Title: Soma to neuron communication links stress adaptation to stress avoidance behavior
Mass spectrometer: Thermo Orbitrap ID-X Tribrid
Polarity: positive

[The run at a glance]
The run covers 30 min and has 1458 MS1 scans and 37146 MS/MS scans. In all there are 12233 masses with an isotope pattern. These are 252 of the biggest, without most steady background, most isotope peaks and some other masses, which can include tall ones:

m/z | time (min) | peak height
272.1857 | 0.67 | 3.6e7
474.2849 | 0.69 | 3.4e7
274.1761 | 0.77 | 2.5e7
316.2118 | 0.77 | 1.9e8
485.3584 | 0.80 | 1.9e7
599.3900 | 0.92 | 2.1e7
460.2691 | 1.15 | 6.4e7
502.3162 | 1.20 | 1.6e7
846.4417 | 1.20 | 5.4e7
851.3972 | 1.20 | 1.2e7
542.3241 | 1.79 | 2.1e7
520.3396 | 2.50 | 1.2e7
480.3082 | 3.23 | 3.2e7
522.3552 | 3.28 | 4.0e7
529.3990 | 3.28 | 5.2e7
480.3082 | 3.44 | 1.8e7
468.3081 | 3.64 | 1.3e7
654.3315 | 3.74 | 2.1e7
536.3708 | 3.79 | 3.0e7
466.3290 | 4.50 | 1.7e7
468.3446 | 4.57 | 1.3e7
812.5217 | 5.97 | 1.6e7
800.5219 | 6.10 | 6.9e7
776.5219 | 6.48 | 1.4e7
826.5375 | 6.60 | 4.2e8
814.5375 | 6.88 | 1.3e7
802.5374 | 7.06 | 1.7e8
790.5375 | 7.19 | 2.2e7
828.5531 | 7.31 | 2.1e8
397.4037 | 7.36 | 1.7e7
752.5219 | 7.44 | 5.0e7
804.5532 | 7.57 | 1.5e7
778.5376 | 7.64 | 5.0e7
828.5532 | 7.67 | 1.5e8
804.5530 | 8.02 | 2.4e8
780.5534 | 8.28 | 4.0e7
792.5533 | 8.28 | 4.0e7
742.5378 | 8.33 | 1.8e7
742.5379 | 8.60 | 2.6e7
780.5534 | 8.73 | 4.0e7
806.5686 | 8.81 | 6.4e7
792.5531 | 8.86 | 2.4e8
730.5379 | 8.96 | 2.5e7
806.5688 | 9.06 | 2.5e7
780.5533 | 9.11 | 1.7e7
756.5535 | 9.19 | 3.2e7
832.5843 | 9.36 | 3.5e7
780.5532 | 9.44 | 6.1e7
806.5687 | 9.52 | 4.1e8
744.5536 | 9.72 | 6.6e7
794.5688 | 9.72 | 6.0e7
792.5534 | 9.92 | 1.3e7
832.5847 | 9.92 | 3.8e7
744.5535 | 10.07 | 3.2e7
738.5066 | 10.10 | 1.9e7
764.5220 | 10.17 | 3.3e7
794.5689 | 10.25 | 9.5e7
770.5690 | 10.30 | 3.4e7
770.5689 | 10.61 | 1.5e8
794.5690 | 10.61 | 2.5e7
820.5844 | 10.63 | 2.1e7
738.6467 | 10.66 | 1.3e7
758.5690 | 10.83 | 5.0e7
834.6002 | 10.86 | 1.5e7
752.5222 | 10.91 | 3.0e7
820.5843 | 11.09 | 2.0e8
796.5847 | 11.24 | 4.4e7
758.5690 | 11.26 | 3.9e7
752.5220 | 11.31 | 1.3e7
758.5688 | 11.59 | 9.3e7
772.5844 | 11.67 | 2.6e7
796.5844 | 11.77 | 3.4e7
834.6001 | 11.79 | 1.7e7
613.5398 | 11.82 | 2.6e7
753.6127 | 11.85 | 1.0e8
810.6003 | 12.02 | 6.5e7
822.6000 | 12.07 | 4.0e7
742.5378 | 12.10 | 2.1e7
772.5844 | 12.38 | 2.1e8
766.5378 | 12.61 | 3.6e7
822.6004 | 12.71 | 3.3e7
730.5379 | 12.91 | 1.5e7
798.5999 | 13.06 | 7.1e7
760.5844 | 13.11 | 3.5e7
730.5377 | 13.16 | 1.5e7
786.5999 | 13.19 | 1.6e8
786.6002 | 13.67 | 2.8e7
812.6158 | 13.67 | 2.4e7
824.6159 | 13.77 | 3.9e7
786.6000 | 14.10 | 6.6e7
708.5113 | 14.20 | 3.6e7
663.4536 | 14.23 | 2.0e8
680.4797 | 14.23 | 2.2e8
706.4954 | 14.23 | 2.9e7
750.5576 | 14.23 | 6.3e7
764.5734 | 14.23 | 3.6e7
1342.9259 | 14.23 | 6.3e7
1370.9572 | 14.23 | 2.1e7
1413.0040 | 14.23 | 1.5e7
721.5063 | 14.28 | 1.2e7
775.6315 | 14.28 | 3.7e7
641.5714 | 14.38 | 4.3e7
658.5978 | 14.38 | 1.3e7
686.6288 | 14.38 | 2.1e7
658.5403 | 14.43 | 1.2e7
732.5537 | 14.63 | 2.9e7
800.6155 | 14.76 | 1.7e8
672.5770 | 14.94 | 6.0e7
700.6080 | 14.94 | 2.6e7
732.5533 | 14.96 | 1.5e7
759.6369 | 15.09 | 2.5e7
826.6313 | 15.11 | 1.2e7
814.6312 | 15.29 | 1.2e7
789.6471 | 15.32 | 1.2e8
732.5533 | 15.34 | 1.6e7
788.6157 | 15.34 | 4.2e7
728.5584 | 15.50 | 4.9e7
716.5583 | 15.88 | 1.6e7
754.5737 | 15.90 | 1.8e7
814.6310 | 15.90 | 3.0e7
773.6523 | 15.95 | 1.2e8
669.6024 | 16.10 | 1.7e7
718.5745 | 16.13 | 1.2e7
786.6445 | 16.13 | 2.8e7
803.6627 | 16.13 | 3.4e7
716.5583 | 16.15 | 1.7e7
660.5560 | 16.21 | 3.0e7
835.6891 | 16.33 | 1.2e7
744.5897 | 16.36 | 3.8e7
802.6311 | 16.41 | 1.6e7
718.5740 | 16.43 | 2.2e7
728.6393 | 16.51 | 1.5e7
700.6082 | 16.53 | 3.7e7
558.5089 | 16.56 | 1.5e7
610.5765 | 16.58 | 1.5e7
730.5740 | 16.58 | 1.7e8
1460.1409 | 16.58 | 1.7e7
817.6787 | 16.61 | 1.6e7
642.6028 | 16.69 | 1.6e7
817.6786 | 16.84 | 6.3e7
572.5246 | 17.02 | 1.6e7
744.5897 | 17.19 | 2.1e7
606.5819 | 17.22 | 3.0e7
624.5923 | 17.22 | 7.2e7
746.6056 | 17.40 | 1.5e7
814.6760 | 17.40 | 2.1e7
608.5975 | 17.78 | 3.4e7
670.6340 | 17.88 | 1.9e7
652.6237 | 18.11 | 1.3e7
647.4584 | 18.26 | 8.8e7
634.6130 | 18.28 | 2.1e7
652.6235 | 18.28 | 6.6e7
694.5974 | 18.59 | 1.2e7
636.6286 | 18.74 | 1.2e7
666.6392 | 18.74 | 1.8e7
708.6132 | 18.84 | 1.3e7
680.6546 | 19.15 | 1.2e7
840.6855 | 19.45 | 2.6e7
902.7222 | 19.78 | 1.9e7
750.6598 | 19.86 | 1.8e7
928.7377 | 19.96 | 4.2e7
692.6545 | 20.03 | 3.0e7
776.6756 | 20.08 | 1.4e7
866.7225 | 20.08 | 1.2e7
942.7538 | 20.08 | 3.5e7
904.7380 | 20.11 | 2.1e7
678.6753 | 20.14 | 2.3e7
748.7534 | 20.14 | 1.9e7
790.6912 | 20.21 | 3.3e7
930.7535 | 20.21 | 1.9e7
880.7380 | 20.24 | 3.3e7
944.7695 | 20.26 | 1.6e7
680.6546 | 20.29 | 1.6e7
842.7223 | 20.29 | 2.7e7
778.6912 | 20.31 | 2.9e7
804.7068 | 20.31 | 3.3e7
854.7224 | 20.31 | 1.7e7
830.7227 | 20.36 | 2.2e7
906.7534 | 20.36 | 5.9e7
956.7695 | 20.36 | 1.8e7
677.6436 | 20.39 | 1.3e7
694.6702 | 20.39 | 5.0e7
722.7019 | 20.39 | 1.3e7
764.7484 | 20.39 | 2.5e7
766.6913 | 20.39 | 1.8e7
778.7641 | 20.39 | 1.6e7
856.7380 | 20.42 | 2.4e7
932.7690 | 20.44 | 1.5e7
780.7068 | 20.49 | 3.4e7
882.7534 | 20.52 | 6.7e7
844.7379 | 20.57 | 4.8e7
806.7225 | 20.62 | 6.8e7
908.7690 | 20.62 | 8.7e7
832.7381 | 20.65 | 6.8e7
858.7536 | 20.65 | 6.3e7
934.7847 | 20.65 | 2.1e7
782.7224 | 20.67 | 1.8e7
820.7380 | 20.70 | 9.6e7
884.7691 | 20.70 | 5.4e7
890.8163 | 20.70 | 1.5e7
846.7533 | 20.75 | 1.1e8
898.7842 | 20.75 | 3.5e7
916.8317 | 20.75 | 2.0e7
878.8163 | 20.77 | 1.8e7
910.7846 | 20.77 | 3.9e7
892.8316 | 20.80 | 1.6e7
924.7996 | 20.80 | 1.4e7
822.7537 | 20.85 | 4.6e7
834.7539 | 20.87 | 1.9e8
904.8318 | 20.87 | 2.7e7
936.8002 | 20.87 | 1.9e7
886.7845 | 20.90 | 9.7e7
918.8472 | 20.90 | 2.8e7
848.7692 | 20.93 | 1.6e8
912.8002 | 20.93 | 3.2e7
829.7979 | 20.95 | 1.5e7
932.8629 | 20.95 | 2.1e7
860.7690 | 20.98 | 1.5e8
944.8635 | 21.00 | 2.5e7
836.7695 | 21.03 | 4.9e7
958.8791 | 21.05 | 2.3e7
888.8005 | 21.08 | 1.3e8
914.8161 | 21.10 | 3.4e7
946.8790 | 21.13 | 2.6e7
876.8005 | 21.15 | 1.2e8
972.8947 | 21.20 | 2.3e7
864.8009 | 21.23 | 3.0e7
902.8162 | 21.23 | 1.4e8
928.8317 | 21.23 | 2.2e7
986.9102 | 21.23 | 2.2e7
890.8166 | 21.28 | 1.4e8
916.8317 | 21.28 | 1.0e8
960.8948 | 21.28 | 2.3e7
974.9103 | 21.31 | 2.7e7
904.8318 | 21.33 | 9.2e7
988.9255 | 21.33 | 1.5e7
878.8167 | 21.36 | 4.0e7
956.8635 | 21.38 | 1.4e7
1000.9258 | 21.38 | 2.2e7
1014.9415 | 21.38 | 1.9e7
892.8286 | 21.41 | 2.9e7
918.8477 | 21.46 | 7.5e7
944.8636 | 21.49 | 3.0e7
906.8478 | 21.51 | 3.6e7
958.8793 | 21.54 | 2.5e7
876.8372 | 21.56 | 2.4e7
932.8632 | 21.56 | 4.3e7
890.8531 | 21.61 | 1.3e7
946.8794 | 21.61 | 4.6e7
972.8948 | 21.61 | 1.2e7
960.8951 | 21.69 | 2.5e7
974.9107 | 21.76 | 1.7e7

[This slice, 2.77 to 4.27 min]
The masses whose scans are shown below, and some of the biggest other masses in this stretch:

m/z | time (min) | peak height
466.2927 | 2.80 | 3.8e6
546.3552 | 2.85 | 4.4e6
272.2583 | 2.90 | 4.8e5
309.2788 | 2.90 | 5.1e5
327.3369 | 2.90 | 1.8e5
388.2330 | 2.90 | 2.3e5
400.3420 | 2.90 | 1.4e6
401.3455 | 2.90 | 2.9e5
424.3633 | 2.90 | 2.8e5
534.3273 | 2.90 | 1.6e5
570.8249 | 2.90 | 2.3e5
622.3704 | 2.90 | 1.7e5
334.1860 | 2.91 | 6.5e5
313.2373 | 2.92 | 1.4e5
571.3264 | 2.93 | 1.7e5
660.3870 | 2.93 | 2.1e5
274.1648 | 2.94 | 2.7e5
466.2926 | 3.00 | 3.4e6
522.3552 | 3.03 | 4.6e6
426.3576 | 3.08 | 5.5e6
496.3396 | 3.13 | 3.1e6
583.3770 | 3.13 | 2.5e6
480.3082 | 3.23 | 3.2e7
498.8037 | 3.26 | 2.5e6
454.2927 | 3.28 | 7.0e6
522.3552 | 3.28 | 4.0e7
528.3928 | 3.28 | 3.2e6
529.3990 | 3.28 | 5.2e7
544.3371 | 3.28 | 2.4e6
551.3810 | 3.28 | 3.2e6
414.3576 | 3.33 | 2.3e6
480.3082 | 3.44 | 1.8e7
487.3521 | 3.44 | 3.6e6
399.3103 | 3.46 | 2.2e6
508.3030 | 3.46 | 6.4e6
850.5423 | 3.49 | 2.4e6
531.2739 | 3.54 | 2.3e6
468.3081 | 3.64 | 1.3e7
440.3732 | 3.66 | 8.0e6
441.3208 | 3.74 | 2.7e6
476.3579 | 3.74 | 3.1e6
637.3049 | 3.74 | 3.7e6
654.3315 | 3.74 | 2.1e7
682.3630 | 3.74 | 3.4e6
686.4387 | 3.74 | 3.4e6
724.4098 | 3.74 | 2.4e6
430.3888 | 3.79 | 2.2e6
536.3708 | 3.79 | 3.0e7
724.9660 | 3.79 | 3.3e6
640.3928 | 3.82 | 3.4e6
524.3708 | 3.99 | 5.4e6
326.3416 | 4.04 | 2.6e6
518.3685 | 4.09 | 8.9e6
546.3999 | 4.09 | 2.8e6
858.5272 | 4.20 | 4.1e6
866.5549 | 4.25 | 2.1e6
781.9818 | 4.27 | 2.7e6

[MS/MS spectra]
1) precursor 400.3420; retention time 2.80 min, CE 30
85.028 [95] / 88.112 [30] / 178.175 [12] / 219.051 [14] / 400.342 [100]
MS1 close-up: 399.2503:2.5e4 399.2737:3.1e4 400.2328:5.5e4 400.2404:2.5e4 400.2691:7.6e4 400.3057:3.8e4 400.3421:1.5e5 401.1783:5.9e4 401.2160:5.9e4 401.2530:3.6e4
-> The ion is C23H46NO4+. (p = 0.94). Likely class: Fatty Acyls.
Fragment ions:
85.028 C4H5O2+
88.112 C5H14N+
400.342 precursor

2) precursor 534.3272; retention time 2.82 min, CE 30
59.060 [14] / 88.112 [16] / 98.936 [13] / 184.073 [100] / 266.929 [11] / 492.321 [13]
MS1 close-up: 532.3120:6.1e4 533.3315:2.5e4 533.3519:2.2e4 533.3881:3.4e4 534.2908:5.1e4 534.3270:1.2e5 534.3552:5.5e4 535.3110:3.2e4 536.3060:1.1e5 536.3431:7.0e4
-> By mass alone: 88.112 C5H14N+, 59.060 C2H7N2+. No confident formula. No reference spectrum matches.

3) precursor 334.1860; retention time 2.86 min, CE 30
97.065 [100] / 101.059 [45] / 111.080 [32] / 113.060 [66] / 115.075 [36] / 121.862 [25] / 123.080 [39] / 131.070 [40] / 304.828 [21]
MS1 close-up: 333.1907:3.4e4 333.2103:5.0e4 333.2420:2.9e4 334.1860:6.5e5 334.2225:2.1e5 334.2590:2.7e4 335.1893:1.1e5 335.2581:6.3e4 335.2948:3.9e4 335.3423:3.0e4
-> The ion is C15H28NO7+. (p = 0.97).
Fragment ions:
97.065 C6H9O+
101.059 C5H9O2+
111.080 C7H11O+
113.060 C6H9O2+
115.075 C6H11O2+
123.080 C8H11O+
131.070 C6H11O3+

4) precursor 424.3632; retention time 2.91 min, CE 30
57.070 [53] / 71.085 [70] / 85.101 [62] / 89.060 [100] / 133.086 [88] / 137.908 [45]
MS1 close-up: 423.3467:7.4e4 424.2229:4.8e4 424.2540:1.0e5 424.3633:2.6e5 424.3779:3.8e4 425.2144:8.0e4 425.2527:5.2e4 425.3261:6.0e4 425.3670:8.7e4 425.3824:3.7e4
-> [M+NH4]+ of C22H46O6; probably Laureth-5, CCCCCCCCCCCCOCCOCCOCCOCCOCCO or a near isomer. (p = 0.73). Likely class: Organooxygen compounds.
Fragment ions:
57.070 C4H9+
71.085 C5H11+
85.101 C6H13+

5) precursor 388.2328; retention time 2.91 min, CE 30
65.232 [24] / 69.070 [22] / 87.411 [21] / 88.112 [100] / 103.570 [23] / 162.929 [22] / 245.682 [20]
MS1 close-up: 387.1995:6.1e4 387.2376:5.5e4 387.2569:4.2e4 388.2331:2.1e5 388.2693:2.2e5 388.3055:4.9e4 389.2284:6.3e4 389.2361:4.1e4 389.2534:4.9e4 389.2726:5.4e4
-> Best ion formula, uncertain: C19H34NO7+. Another ion of the same compound would help confirm this. (p = 0.80) The spectrum may be mixed.
Fragment ions:
69.070 C5H9+
88.112 C5H14N+

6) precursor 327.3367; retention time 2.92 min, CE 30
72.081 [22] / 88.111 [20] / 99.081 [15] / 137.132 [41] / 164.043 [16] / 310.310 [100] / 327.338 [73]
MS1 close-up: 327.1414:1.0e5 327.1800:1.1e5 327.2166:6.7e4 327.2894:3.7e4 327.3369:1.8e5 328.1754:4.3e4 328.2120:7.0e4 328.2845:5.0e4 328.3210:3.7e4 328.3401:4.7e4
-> Likely formula C20H42N2O ([M+H]+, ion C20H43N2O+). (p = 0.85) The spectrum may be mixed.
Fragment ions:
72.081 C4H10N+
88.111 C5H14N+
99.081 C6H11O+
137.132 C10H17+
310.310 C20H40NO+ loss of NH3
327.338 precursor
Chance of each structure for C20H42N2O [M+H]+:
palmitoylputrescine, CCCCCCCCCCCCCCCC(=O)NCCCCN: 0.16
N-(2-aminoethyl)octadecanamide, CCCCCCCCCCCCCCCCCC(=O)NCCN: 0.11
not listed: 0.73

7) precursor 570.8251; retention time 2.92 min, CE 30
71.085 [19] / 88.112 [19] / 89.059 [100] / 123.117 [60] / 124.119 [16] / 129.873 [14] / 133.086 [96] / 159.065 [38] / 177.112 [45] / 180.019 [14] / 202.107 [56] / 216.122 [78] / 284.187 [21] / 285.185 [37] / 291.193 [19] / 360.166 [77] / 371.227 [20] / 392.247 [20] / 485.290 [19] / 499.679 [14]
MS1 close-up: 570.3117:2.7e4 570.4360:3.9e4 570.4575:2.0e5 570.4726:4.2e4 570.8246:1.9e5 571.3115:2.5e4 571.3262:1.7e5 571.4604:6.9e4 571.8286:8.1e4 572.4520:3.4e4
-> By mass alone: 159.065 C7H11O4+, 133.086 C6H13O3+, 123.117 C9H15+, 89.059 C4H9O2+, 88.112 C5H14N+, 71.085 C5H11+. Often a marker: 133.086 (polyethylene glycol unit), 89.059 (polyethylene glycol unit); isomers are possible. No confident formula. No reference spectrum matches. The spectrum may be mixed.

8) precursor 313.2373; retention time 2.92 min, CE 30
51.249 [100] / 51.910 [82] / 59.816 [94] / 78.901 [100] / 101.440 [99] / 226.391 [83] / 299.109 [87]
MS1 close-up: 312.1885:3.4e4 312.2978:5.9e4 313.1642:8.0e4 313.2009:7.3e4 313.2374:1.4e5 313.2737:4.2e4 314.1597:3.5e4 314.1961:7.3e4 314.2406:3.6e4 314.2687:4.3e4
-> The ion is C18H33O4+. A better scan would help confirm this. Much of the strong signal is not assigned to this ion. The spectrum may be mixed.

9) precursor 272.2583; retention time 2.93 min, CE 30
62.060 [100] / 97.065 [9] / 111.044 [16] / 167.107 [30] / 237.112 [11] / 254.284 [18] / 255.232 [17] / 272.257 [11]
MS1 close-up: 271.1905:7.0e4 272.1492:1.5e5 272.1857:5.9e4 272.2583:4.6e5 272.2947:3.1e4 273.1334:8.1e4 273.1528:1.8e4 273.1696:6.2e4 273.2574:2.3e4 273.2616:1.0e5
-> Level 3: NAE 14:0 | C16H33NO2 | [M+H]+. Branching and the place of the chain on the backbone are not determined.
Fragment ions:
62.060 C2H8NO+
97.065 C6H9O+
255.232 C16H31O2+ loss of NH3
272.257 precursor

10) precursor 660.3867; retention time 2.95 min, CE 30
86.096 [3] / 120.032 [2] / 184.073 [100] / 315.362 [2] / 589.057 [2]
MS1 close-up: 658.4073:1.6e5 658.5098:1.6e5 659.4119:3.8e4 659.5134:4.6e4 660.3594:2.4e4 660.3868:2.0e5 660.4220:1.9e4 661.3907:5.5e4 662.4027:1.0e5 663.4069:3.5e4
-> Best ion formula, uncertain: C33H59NO10P+. (p = 0.57).
Fragment ions:
184.073 C5H15NO4P+
Chance of each structure for C33H59NO10P [M]+:
CCCCCCCCCCCCCCCC(=O)OCC(COP(=O)(O)OCC[N+](C)(C)C)OC(=O)c1ccc(OC)c(OC)c1: 0.09
CCCCCCCCCCCCCCCC(=O)OC(COC(=O)c1ccc(OC)c(OC)c1)COP(=O)(O)OCC[N+](C)(C)C: 0.03
not listed: 0.88

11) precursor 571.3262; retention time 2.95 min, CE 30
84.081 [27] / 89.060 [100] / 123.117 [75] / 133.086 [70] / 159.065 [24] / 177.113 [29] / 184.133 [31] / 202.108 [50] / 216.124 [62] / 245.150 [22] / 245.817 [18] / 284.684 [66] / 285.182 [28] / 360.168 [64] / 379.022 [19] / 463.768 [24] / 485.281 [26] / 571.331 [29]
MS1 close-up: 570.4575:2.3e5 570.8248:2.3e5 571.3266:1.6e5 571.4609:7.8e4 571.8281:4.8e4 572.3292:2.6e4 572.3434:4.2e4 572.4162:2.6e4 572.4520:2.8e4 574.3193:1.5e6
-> By mass alone: 133.086 C6H13O3+, 123.117 C9H15+, 89.060 C4H9O2+, 84.081 C5H10N+. Often a marker: 133.086 (polyethylene glycol unit), 89.060 (polyethylene glycol unit), 84.081 (lysine or pipecolate immonium); isomers are possible. No confident formula. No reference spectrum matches. The spectrum may be mixed.

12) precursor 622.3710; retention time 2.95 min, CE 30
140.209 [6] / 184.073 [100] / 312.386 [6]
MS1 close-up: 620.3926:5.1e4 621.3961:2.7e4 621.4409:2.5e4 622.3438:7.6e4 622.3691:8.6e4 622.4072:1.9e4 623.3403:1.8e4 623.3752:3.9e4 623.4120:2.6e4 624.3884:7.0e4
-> The ion is C30H57NO10P+. (p = 0.95) Likely class: Glycerophospholipids. A better scan would help confirm this. The spectrum may be mixed.
Fragment ions:
184.073 C5H15NO4P+

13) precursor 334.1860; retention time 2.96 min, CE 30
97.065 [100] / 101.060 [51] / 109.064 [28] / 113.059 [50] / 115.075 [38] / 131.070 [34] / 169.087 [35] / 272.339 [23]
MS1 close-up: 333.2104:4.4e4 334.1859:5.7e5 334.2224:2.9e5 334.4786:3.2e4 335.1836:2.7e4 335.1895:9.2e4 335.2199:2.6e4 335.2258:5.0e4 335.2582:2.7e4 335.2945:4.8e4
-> The ion is C15H28NO7+. (p = 0.97).
Fragment ions:
97.065 C6H9O+
101.060 C5H9O2+
109.064 C7H9O+
113.059 C6H9O2+
115.075 C6H11O2+
131.070 C6H11O3+

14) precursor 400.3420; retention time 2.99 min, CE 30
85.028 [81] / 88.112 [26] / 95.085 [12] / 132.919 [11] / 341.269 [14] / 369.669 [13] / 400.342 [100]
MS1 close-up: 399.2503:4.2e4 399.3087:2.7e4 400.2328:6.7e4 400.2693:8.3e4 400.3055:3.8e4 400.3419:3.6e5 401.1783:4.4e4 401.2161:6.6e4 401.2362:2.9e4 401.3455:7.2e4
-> The ion is C23H46NO4+. (p = 1.00). Likely class: Fatty Acyls.
Fragment ions:
85.028 C4H5O2+
88.112 C5H14N+
95.085 C7H11+
341.269 C20H37O4+ loss of C3H9N
400.342 precursor

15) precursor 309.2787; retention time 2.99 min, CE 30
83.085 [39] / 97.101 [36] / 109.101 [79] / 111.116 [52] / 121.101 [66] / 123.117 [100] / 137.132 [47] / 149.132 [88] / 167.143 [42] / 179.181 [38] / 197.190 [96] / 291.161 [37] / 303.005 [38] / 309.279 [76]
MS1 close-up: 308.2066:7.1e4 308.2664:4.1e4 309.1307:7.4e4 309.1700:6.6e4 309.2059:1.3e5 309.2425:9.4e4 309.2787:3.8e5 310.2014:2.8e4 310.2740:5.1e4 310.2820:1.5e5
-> The ion is C20H37O2+. (p = 1.00).
Fragment ions:
83.085 C6H11+
97.101 C7H13+
109.101 C8H13+
111.116 C8H15+
121.101 C9H13+
123.117 C9H15+
137.132 C10H17+
149.132 C11H17+
167.143 C11H19O+
197.190 C13H25O+
309.279 precursor

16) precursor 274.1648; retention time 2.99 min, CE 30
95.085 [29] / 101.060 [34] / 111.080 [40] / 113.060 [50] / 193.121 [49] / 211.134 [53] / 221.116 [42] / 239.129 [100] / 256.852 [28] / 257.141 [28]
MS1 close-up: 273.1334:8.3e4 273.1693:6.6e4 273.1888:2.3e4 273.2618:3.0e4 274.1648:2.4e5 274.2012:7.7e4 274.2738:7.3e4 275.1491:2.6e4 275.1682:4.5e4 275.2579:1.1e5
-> Likely formula C13H20O5 ([M+NH4]+, ion C13H24NO5+). (p = 0.95).
Fragment ions:
95.085 C7H11+
101.060 C5H9O2+
111.080 C7H11O+
113.060 C6H9O2+
193.121 C12H17O2+
221.116 C13H17O3+ loss of 2 H2O + NH3
Chance of each structure for C13H20O5 [M+NH4]+:
CC1CC(C)(C2OC(=O)C(C)C(O)C2C)OC1=O: 0.19
CC(=O)C1(C)CC2(O)CC(C)(C(C)=O)OC2(C)O1: 0.08
not listed: 0.73

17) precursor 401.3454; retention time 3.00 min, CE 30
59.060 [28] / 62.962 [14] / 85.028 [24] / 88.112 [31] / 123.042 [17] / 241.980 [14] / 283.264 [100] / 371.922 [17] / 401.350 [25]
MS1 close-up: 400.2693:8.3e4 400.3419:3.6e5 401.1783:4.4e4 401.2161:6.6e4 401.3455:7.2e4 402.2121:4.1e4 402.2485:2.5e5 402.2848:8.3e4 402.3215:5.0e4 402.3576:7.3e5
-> The ion is C23H46NO4+. What was isolated is the M+1 isotope of that ion. The spectrum may be mixed.

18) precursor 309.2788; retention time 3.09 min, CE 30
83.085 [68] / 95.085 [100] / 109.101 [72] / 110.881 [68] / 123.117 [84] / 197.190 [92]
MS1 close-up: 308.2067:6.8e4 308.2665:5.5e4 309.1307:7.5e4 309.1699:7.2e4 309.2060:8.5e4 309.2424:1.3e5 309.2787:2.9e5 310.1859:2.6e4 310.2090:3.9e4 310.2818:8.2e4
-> The ion is C20H37O2+. (p = 0.97).
Fragment ions:
83.085 C6H11+
95.085 C7H11+
109.101 C8H13+
123.117 C9H15+
197.190 C13H25O+
Chance of each structure for C20H36O2 [M+H]+:
CCCC1(C)COC(C)(CCC2C(C)=CCCC2(C)C)OC1: 0.16
CC1=C(CCC(C)CCCC(C)CC(=O)O)C(C)(C)CCC1: 0.05
not listed: 0.79

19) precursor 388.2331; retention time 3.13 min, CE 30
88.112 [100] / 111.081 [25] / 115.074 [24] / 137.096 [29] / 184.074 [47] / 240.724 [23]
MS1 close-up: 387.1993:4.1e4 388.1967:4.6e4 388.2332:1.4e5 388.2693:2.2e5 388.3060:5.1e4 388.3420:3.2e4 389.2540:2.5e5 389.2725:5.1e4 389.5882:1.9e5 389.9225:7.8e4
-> By mass alone: 137.096 C9H13O+, 88.112 C5H14N+. No confident formula. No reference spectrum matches. The spectrum may be mixed.

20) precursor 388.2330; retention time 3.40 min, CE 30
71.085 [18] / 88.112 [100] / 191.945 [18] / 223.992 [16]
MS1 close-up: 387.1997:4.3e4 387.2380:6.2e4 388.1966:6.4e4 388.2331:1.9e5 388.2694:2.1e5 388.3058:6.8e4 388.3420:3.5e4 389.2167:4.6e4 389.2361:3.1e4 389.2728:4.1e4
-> Best ion formula, uncertain: C19H34NO7+. A better scan would help confirm this. (p = 0.82) The spectrum may be mixed.
Fragment ions:
71.085 C5H11+
88.112 C5H14N+

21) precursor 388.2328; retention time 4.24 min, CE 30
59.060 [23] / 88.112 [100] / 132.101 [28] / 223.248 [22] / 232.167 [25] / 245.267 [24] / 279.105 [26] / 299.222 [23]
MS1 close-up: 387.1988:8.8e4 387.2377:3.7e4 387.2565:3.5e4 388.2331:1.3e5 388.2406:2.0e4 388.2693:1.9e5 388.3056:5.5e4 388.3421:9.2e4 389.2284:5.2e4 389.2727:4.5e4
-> Best ion formula, uncertain: C19H34NO7+. Another ion of the same compound would help confirm this. (p = 0.72) The spectrum may be mixed.
Fragment ions:
88.112 C5H14N+
132.101 C6H14NO2+
299.222 C17H31O4+ loss of C2H3NO3

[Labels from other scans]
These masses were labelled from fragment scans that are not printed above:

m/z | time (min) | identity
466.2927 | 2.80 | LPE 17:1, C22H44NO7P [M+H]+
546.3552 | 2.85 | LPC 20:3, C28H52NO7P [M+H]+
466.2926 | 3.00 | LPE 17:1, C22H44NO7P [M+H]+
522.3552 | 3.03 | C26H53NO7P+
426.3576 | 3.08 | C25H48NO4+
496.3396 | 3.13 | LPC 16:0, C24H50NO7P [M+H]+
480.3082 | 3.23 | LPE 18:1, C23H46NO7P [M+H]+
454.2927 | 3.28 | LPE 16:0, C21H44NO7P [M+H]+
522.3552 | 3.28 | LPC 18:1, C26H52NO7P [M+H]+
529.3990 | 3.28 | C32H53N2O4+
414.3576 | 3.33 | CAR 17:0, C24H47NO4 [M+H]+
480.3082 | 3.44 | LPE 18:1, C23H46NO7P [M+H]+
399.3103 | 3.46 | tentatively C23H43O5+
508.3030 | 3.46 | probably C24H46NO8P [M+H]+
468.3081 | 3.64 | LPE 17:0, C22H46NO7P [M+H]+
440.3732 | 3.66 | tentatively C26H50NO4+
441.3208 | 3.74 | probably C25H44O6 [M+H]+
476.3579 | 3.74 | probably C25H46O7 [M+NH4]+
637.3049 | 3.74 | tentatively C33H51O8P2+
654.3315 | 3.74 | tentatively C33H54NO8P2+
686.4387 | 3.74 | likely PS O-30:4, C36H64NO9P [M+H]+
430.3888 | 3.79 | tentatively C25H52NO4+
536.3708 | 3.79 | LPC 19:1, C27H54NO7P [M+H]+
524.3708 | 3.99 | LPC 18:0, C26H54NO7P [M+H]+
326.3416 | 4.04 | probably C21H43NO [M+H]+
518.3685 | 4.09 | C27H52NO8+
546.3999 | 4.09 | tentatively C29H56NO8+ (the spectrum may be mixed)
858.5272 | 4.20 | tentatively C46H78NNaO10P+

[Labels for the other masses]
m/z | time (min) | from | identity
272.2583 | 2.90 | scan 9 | NAE 14:0, C16H33NO2 [M+H]+
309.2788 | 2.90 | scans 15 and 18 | C20H37O2+
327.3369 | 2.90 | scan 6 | probably C20H42N2O [M+H]+ (the spectrum may be mixed)
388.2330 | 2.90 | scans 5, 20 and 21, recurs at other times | tentatively C19H34NO7+ (the spectrum may be mixed) (perhaps background, or a peak's tail)
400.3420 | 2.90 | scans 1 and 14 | C23H46NO4+
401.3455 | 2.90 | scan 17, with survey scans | probably an isotope peak of 400.3420
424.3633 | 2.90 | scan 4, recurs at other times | likely Laureth-5 or an isomer, C22H46O6 [M+NH4]+, usually a lab contaminant (perhaps background, or a peak's tail)
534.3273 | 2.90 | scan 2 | unknown
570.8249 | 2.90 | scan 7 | unknown
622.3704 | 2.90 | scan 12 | probably C30H57NO10P+ (the spectrum may be mixed)
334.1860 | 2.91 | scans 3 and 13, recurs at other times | C15H28NO7+ (perhaps background, or a peak's tail)
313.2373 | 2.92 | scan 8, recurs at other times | probably C18H33O4+ (the spectrum may be mixed) (perhaps background, or a peak's tail)
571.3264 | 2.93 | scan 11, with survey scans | probably an isotope peak of 570.8249
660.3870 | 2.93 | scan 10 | tentatively C33H59NO10P+
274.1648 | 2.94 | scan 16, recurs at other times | probably C13H20O5 [M+NH4]+ (perhaps background, or a peak's tail)
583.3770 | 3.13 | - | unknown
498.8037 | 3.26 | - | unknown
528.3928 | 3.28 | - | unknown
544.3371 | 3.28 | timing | probably [M+Na]+ of the molecule that gives 522.3552 (LPC 18:1)
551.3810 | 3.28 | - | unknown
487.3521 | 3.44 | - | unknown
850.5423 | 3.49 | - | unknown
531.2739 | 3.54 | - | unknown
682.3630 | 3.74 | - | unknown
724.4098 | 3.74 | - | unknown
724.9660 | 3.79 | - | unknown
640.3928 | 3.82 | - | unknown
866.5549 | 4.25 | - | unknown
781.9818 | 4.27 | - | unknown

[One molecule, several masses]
- At 3.28 min, 2 masses probably come from one molecule, LPC 18:1 (C26H52NO7P): 522.3552 [M+H]+ and 544.3371 [M+Na]+.